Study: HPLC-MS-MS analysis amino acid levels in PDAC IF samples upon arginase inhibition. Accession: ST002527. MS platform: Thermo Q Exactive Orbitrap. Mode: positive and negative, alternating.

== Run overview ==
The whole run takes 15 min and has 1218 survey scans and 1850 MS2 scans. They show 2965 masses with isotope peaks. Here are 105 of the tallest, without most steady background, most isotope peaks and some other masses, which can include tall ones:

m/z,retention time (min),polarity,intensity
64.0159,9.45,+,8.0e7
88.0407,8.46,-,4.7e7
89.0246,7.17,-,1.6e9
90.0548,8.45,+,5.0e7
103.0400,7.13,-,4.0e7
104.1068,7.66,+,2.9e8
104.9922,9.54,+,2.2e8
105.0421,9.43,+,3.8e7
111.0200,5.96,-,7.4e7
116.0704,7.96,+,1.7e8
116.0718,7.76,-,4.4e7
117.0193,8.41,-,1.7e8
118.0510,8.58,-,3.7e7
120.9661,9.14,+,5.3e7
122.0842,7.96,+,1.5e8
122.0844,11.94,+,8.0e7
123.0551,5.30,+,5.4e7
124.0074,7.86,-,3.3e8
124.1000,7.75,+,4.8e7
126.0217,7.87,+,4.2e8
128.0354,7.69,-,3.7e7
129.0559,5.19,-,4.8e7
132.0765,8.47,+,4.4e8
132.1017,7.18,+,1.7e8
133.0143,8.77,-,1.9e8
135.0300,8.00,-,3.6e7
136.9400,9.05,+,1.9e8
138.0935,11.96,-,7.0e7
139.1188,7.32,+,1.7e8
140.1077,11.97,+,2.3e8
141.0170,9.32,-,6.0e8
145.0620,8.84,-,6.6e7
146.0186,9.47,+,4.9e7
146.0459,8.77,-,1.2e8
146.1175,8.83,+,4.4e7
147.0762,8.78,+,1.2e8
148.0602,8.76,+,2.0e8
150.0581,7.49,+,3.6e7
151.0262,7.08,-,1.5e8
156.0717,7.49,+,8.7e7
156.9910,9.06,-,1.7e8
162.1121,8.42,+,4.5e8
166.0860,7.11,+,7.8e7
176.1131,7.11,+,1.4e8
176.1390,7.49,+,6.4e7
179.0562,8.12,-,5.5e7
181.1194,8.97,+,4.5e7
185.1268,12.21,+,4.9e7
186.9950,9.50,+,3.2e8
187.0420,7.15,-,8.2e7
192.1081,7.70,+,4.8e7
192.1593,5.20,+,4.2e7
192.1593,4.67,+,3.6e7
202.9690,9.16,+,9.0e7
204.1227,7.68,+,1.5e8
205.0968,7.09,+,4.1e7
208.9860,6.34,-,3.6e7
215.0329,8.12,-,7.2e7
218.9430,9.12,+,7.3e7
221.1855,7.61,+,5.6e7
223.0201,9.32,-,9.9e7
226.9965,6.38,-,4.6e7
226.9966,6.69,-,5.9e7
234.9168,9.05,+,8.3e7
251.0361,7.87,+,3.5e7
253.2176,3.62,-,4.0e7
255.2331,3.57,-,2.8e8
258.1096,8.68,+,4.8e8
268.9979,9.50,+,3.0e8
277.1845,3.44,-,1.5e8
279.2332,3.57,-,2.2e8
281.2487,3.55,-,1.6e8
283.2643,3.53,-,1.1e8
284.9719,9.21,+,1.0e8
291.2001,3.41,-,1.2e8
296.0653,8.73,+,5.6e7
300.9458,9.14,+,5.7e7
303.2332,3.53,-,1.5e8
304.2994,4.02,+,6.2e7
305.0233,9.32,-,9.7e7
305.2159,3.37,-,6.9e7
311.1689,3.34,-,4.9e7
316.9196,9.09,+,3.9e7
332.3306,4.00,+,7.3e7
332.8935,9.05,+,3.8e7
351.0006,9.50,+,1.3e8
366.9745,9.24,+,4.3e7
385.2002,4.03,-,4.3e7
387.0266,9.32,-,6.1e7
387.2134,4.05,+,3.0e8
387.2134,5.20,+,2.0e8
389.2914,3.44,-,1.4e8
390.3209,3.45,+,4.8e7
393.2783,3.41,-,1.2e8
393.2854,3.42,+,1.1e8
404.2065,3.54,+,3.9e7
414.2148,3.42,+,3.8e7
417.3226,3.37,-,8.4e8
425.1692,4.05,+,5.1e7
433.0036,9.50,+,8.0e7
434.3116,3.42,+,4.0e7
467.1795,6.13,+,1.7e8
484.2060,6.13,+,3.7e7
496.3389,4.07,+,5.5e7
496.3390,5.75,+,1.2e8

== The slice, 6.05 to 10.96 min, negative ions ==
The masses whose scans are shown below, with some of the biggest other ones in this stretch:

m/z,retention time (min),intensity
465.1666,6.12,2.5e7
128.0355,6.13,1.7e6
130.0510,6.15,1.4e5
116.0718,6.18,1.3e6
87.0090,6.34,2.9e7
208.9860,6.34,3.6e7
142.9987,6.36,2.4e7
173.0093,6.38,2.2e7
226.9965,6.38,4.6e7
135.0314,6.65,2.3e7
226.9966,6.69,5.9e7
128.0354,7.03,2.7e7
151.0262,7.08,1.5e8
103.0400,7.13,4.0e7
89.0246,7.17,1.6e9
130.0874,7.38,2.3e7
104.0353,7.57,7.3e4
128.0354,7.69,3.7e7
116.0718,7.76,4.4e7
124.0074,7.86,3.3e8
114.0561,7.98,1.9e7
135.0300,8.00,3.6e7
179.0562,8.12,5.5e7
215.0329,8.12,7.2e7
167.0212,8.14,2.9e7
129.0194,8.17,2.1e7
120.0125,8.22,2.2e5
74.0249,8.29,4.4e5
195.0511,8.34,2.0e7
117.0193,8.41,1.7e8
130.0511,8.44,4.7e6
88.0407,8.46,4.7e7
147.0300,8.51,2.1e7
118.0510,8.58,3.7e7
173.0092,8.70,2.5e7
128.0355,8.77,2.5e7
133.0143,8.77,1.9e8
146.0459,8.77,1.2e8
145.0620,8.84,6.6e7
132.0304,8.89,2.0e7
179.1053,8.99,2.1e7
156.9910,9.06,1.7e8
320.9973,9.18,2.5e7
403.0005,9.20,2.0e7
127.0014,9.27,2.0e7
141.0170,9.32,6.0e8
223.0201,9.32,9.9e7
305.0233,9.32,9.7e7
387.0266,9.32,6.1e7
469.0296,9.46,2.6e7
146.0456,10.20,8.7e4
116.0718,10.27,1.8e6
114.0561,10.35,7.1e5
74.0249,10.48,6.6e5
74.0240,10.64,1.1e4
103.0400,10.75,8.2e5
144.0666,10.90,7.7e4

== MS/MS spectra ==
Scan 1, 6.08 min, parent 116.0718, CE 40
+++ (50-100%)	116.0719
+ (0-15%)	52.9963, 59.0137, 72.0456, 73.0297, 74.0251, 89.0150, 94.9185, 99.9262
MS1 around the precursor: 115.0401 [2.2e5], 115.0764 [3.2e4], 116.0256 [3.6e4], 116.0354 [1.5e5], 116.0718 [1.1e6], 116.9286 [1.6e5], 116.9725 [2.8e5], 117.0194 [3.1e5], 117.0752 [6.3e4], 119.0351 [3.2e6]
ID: Ion formula C5H10NO2-; adduct and structure open. Estimated probability 1.00. Likely class: Carboxylic acids and derivatives.
Peaks: 116.0719: precursor; 74.0251: C2H4NO2- (C3H6 lost); 73.0297: C3H5O2- (C2H5N lost); 72.0456: C3H6NO- (C2H4O lost); 59.0137: C2H3O2- (C3H7N lost)

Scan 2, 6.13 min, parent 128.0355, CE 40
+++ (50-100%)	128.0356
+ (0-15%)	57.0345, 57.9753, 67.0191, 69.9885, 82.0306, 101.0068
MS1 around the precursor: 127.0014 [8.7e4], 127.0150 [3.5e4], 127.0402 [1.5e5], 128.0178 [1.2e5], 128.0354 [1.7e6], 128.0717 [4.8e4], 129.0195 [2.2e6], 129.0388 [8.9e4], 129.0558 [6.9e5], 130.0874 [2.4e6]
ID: Ion formula C5H6NO3-; adduct and structure open. Estimated probability 0.98.
Peaks: 128.0356: precursor; 82.0306: C4H4NO- (CH2O2 lost); 67.0191: C4H3O- (CH3NO2 lost); 57.0345: C3H5O- (C2HNO2 lost)

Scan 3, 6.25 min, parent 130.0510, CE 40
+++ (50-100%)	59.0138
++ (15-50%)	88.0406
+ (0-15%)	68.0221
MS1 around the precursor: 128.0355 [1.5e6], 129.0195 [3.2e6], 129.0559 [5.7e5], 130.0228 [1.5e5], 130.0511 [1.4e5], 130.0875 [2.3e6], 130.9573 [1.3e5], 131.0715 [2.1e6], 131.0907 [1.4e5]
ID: Ion formula C5H8NO3-; adduct and structure open. Estimated probability 0.98. Likely class: Carboxylic acids and derivatives.
Peaks: 88.0406: C3H6NO2- (C2H2O lost); 59.0138: C2H3O2- (C3H5NO lost)

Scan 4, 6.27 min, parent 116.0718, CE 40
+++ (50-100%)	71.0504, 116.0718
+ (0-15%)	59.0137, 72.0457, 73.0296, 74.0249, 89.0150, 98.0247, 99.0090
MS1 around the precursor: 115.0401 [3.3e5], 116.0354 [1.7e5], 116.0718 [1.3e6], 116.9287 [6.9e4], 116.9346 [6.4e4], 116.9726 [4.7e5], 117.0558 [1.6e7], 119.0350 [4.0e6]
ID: Ion formula C5H10NO2-; adduct and structure open. Estimated probability 1.00.
Peaks: 116.0718: precursor; 74.0249: C2H4NO2- (C3H6 lost); 73.0296: C3H5O2- (C2H5N lost); 71.0504: C4H7O- (CH3NO lost)

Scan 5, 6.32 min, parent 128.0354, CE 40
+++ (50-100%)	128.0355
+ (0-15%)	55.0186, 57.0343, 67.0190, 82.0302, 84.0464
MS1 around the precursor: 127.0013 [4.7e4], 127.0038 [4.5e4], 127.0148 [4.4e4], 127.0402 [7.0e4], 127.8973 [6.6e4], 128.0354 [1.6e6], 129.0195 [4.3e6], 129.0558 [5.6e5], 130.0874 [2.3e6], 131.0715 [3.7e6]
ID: Ion formula C5H6NO3-; adduct and structure open. Estimated probability 1.00.
Peaks: 128.0355: precursor; 84.0464: C4H6NO- (CO2 lost); 82.0302: C4H4NO- (CH2O2 lost); 67.0190: C4H3O- (CH3NO2 lost); 57.0343: C3H5O- (C2HNO2 lost); 55.0186: C3H3O- (C2H3NO2 lost)

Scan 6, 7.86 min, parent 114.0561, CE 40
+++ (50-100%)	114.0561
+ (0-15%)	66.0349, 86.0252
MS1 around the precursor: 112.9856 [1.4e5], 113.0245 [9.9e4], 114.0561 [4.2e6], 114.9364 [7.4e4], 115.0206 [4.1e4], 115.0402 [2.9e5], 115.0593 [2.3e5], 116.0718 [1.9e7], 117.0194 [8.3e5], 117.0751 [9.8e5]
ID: Proline, O=C(O)C1CCCN1 or a close isomer (C5H9NO2, [M-H]-). Estimated probability 0.95. Likely class: Carboxylic acids and derivatives.
Ranked candidates for C5H9NO2 [M-H]-: 0.48 Proline, O=C(O)C1CCCN1; 0.52 something else
Peaks: 114.0561: precursor; 86.0252: C3H4NO2- (C2H4 lost); 66.0349: C4H4N- (CH4O2 lost)

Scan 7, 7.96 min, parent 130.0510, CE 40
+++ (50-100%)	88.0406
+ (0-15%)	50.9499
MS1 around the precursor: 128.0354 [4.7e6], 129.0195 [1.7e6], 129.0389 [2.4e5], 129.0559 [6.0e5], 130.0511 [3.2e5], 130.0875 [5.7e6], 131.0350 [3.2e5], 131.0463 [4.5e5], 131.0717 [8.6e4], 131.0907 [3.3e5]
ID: Ion formula C5H8NO3-; adduct and structure open. This scan alone may not settle the call. Estimated probability 0.98. The spectrum may be mixed.
Peaks: 88.0406: C3H6NO2- (C2H2O lost)

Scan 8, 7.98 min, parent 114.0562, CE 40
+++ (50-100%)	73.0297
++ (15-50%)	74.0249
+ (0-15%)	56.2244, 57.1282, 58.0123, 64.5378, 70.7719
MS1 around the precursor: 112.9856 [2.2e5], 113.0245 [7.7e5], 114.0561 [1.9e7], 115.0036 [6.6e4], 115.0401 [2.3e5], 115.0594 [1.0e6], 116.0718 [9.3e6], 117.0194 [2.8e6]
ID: Ion formula C5H8NO2-; adduct and structure open. Estimated probability 0.96.
Peaks: 74.0249: C2H4NO2- (C3H4 lost); 73.0297: C3H5O2- (C2H3N lost)

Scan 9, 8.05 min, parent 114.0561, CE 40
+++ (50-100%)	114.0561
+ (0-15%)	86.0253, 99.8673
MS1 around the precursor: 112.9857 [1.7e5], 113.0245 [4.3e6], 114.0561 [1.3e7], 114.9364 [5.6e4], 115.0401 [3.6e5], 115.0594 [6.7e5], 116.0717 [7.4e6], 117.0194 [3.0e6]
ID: Ion formula C5H8NO2-; adduct and structure open. This scan alone may not settle the call. Estimated probability 0.94.
Peaks: 114.0561: precursor; 86.0253: C3H4NO2- (C2H4 lost)

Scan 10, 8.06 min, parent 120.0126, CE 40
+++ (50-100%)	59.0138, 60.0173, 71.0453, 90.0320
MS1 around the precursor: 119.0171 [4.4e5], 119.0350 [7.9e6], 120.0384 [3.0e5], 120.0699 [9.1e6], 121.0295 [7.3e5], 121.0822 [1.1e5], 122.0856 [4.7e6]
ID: Tentative composition C3H6NO2S-. This scan alone may not settle the call. The spectrum may be mixed.

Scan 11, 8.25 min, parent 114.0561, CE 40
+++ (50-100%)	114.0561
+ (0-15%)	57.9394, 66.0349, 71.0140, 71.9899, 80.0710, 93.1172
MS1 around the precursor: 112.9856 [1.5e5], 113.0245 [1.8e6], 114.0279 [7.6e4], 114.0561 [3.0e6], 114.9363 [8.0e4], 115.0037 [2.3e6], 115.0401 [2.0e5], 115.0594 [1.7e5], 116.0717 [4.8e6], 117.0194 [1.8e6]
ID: Ion C5H8NO2-, likely [M-H]- of C5H9NO2; structure open. This scan alone may not settle the call. Estimated probability 0.92.
Ranked candidates for C5H9NO2 [M-H]-: 0.25 Proline, O=C(O)C1CCCN1; 0.10 4-methylazetidine-2-carboxylic acid, CC1CC(C(=O)O)N1; 0.07 3-aminocyclobutane-1-carboxylic acid, NC1CC(C(=O)O)C1; 0.04 1-methylazetidine-2-carboxylic acid, CN1CCC1C(=O)O; 0.04 2-(ethenylamino)propanoic acid, C=CNC(C)C(=O)O; 0.50 something else
Peaks: 114.0561: precursor; 71.0140: C3H3O2- (C2H5N lost); 66.0349: C4H4N- (CH4O2 lost)

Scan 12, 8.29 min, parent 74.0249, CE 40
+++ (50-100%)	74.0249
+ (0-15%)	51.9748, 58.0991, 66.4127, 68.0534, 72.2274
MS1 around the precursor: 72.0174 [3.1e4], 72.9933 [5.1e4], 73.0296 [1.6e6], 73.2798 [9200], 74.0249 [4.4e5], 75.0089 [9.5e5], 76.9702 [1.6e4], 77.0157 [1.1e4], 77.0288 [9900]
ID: Tentative composition C2H4NO2-. Possibly formed in the source.

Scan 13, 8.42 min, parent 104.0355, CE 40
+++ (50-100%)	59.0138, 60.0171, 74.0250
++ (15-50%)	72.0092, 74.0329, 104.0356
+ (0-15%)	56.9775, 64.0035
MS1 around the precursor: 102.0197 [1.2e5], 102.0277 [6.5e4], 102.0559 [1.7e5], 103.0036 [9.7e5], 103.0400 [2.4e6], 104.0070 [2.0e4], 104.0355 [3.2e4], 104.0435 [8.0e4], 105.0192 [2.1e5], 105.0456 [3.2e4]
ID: Tentatively SERINE, NC(CO)C(=O)O (C3H7NO3, [M-H]-). Estimated probability 0.56. The spectrum may be mixed.
Ranked candidates for C3H7NO3 [M-H]-: 0.56 SERINE, NC(CO)C(=O)O; 0.44 something else
Peaks: 104.0356: precursor; 74.0250: C2H4NO2- (CH2O lost); 72.0092: C2H2NO2- (CH4O lost); 59.0138: C2H3O2- (CH3NO lost)

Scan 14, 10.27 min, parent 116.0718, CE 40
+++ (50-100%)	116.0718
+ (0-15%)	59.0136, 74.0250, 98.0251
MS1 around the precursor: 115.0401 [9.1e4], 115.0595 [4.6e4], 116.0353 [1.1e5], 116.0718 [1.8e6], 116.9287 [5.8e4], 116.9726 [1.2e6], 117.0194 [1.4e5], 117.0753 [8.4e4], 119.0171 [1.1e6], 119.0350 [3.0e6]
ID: Ion formula C5H10NO2-; adduct and structure open. Estimated probability 1.00.
Peaks: 116.0718: precursor; 74.0250: C2H4NO2- (C3H6 lost); 59.0136: C2H3O2- (C3H7N lost)

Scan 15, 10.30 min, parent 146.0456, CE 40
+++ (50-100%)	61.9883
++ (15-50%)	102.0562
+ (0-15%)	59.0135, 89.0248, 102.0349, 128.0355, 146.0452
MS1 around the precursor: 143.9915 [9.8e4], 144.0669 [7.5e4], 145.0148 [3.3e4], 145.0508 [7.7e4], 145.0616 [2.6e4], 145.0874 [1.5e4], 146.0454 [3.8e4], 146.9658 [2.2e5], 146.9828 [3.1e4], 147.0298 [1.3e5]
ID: Ion formula C5H8NO4-; adduct and structure open. Estimated probability 1.00.
Peaks: 146.0452: precursor; 128.0355: C5H6NO3- (H2O lost); 102.0562: C4H8NO2- (CO2 lost); 89.0248: C3H5O3- (C2H3NO lost); 59.0135: C2H3O2- (C3H5NO2 lost)

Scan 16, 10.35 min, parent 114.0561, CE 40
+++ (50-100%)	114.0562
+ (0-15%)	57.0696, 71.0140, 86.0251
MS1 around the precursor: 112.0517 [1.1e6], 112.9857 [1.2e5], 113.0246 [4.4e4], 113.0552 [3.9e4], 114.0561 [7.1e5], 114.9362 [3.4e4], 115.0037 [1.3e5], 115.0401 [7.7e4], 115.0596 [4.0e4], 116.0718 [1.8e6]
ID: Ion formula C5H8NO2-; adduct and structure open. Estimated probability 0.93.
Peaks: 114.0562: precursor; 86.0251: C3H4NO2- (C2H4 lost); 71.0140: C3H3O2- (C2H5N lost)

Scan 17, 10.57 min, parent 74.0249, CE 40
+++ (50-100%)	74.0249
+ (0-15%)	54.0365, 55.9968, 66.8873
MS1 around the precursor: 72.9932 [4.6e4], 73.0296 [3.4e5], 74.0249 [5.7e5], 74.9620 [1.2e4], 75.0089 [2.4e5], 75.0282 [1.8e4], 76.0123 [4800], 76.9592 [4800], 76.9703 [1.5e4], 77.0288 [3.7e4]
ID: Ion formula C2H4NO2-; adduct and structure open. Possibly formed in the source.

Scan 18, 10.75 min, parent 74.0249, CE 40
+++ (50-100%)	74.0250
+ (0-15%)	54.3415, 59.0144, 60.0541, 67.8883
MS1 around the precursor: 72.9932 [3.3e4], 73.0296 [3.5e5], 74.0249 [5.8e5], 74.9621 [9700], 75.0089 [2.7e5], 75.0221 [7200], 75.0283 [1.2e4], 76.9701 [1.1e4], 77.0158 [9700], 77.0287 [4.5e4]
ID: Ion formula C2H4NO2-; adduct and structure open. Possibly formed in the source.

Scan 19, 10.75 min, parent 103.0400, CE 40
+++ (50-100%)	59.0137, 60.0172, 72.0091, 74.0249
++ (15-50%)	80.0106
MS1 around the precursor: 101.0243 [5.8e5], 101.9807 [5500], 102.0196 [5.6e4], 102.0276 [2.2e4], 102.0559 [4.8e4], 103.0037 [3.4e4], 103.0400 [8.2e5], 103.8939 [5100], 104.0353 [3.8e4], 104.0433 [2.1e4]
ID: Ion C4H7O3-, likely [M-H]- of C4H8O3; structure open. Much of the strong signal is not assigned to this ion.

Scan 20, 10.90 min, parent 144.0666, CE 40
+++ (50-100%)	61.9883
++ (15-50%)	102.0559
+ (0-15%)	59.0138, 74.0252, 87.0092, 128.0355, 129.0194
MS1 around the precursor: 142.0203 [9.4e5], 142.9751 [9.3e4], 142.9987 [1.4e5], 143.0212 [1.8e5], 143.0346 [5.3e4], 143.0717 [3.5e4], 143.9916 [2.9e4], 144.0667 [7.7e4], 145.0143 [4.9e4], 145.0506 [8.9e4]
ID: Tentative composition C6H10NO3-. Estimated probability 0.82.
Peaks: 128.0355: C5H6NO3- (CH4 lost); 102.0559: C4H8NO2- (C2H2O lost); 87.0092: C3H3O3- (C3H7N lost); 74.0252: C2H4NO2- (C4H6O lost); 59.0138: C2H3O2- (C4H7NO lost)

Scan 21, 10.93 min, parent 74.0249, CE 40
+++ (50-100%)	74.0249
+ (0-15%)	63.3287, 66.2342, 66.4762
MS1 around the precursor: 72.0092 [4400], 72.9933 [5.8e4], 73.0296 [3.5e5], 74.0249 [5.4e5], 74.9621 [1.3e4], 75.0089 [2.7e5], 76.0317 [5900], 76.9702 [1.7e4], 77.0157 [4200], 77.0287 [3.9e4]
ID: Ion formula C2H4NO2-; adduct and structure open. Possibly formed in the source.

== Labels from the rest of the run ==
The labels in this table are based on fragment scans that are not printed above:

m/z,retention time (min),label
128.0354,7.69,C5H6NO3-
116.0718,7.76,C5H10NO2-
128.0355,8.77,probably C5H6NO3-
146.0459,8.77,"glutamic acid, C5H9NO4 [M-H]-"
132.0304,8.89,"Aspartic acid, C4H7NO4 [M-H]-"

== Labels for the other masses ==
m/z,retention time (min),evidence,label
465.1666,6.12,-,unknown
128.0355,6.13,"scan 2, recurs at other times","C5H6NO3- (perhaps background, or a peak's tail)"
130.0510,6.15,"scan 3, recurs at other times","C5H8NO3- (perhaps background, or a peak's tail)"
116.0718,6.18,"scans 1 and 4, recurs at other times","C5H10NO2- (perhaps background, or a peak's tail)"
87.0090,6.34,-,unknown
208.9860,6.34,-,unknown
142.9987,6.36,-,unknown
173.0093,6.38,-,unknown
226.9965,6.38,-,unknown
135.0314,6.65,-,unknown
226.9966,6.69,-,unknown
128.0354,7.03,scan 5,C5H6NO3-
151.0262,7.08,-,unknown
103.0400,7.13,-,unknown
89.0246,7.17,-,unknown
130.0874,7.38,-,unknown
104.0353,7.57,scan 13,"tentatively SERINE, C3H7NO3 [M-H]- (the spectrum may be mixed)"
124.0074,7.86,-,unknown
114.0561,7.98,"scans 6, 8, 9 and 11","Proline or an isomer, C5H9NO2 [M-H]-"
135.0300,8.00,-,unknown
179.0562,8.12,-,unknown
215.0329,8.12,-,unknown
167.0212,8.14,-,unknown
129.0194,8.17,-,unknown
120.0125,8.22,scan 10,tentatively C3H6NO2S- (the spectrum may be mixed)
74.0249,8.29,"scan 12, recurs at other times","tentatively C2H4NO2- (perhaps background, or a peak's tail)"
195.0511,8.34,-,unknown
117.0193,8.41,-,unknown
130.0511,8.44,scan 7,probably C5H8NO3- (the spectrum may be mixed)
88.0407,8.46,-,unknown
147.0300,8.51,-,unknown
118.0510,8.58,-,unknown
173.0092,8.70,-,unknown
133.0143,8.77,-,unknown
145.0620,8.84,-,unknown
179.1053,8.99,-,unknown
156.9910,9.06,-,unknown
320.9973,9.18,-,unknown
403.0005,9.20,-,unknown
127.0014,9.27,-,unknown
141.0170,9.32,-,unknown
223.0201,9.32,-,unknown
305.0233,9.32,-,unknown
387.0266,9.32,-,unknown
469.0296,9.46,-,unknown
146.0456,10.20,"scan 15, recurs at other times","C5H8NO4- (perhaps background, or a peak's tail)"
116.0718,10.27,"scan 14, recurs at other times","C5H10NO2- (perhaps background, or a peak's tail)"
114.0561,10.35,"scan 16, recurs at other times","C5H8NO2- (perhaps background, or a peak's tail)"
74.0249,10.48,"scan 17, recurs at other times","probably C2H4NO2- (perhaps background, or a peak's tail)"
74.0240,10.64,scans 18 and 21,probably C2H4NO2-
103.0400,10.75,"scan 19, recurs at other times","probably C4H8O3 [M-H]- (the spectrum may be mixed) (perhaps background, or a peak's tail)"
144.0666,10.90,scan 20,tentatively C6H10NO3-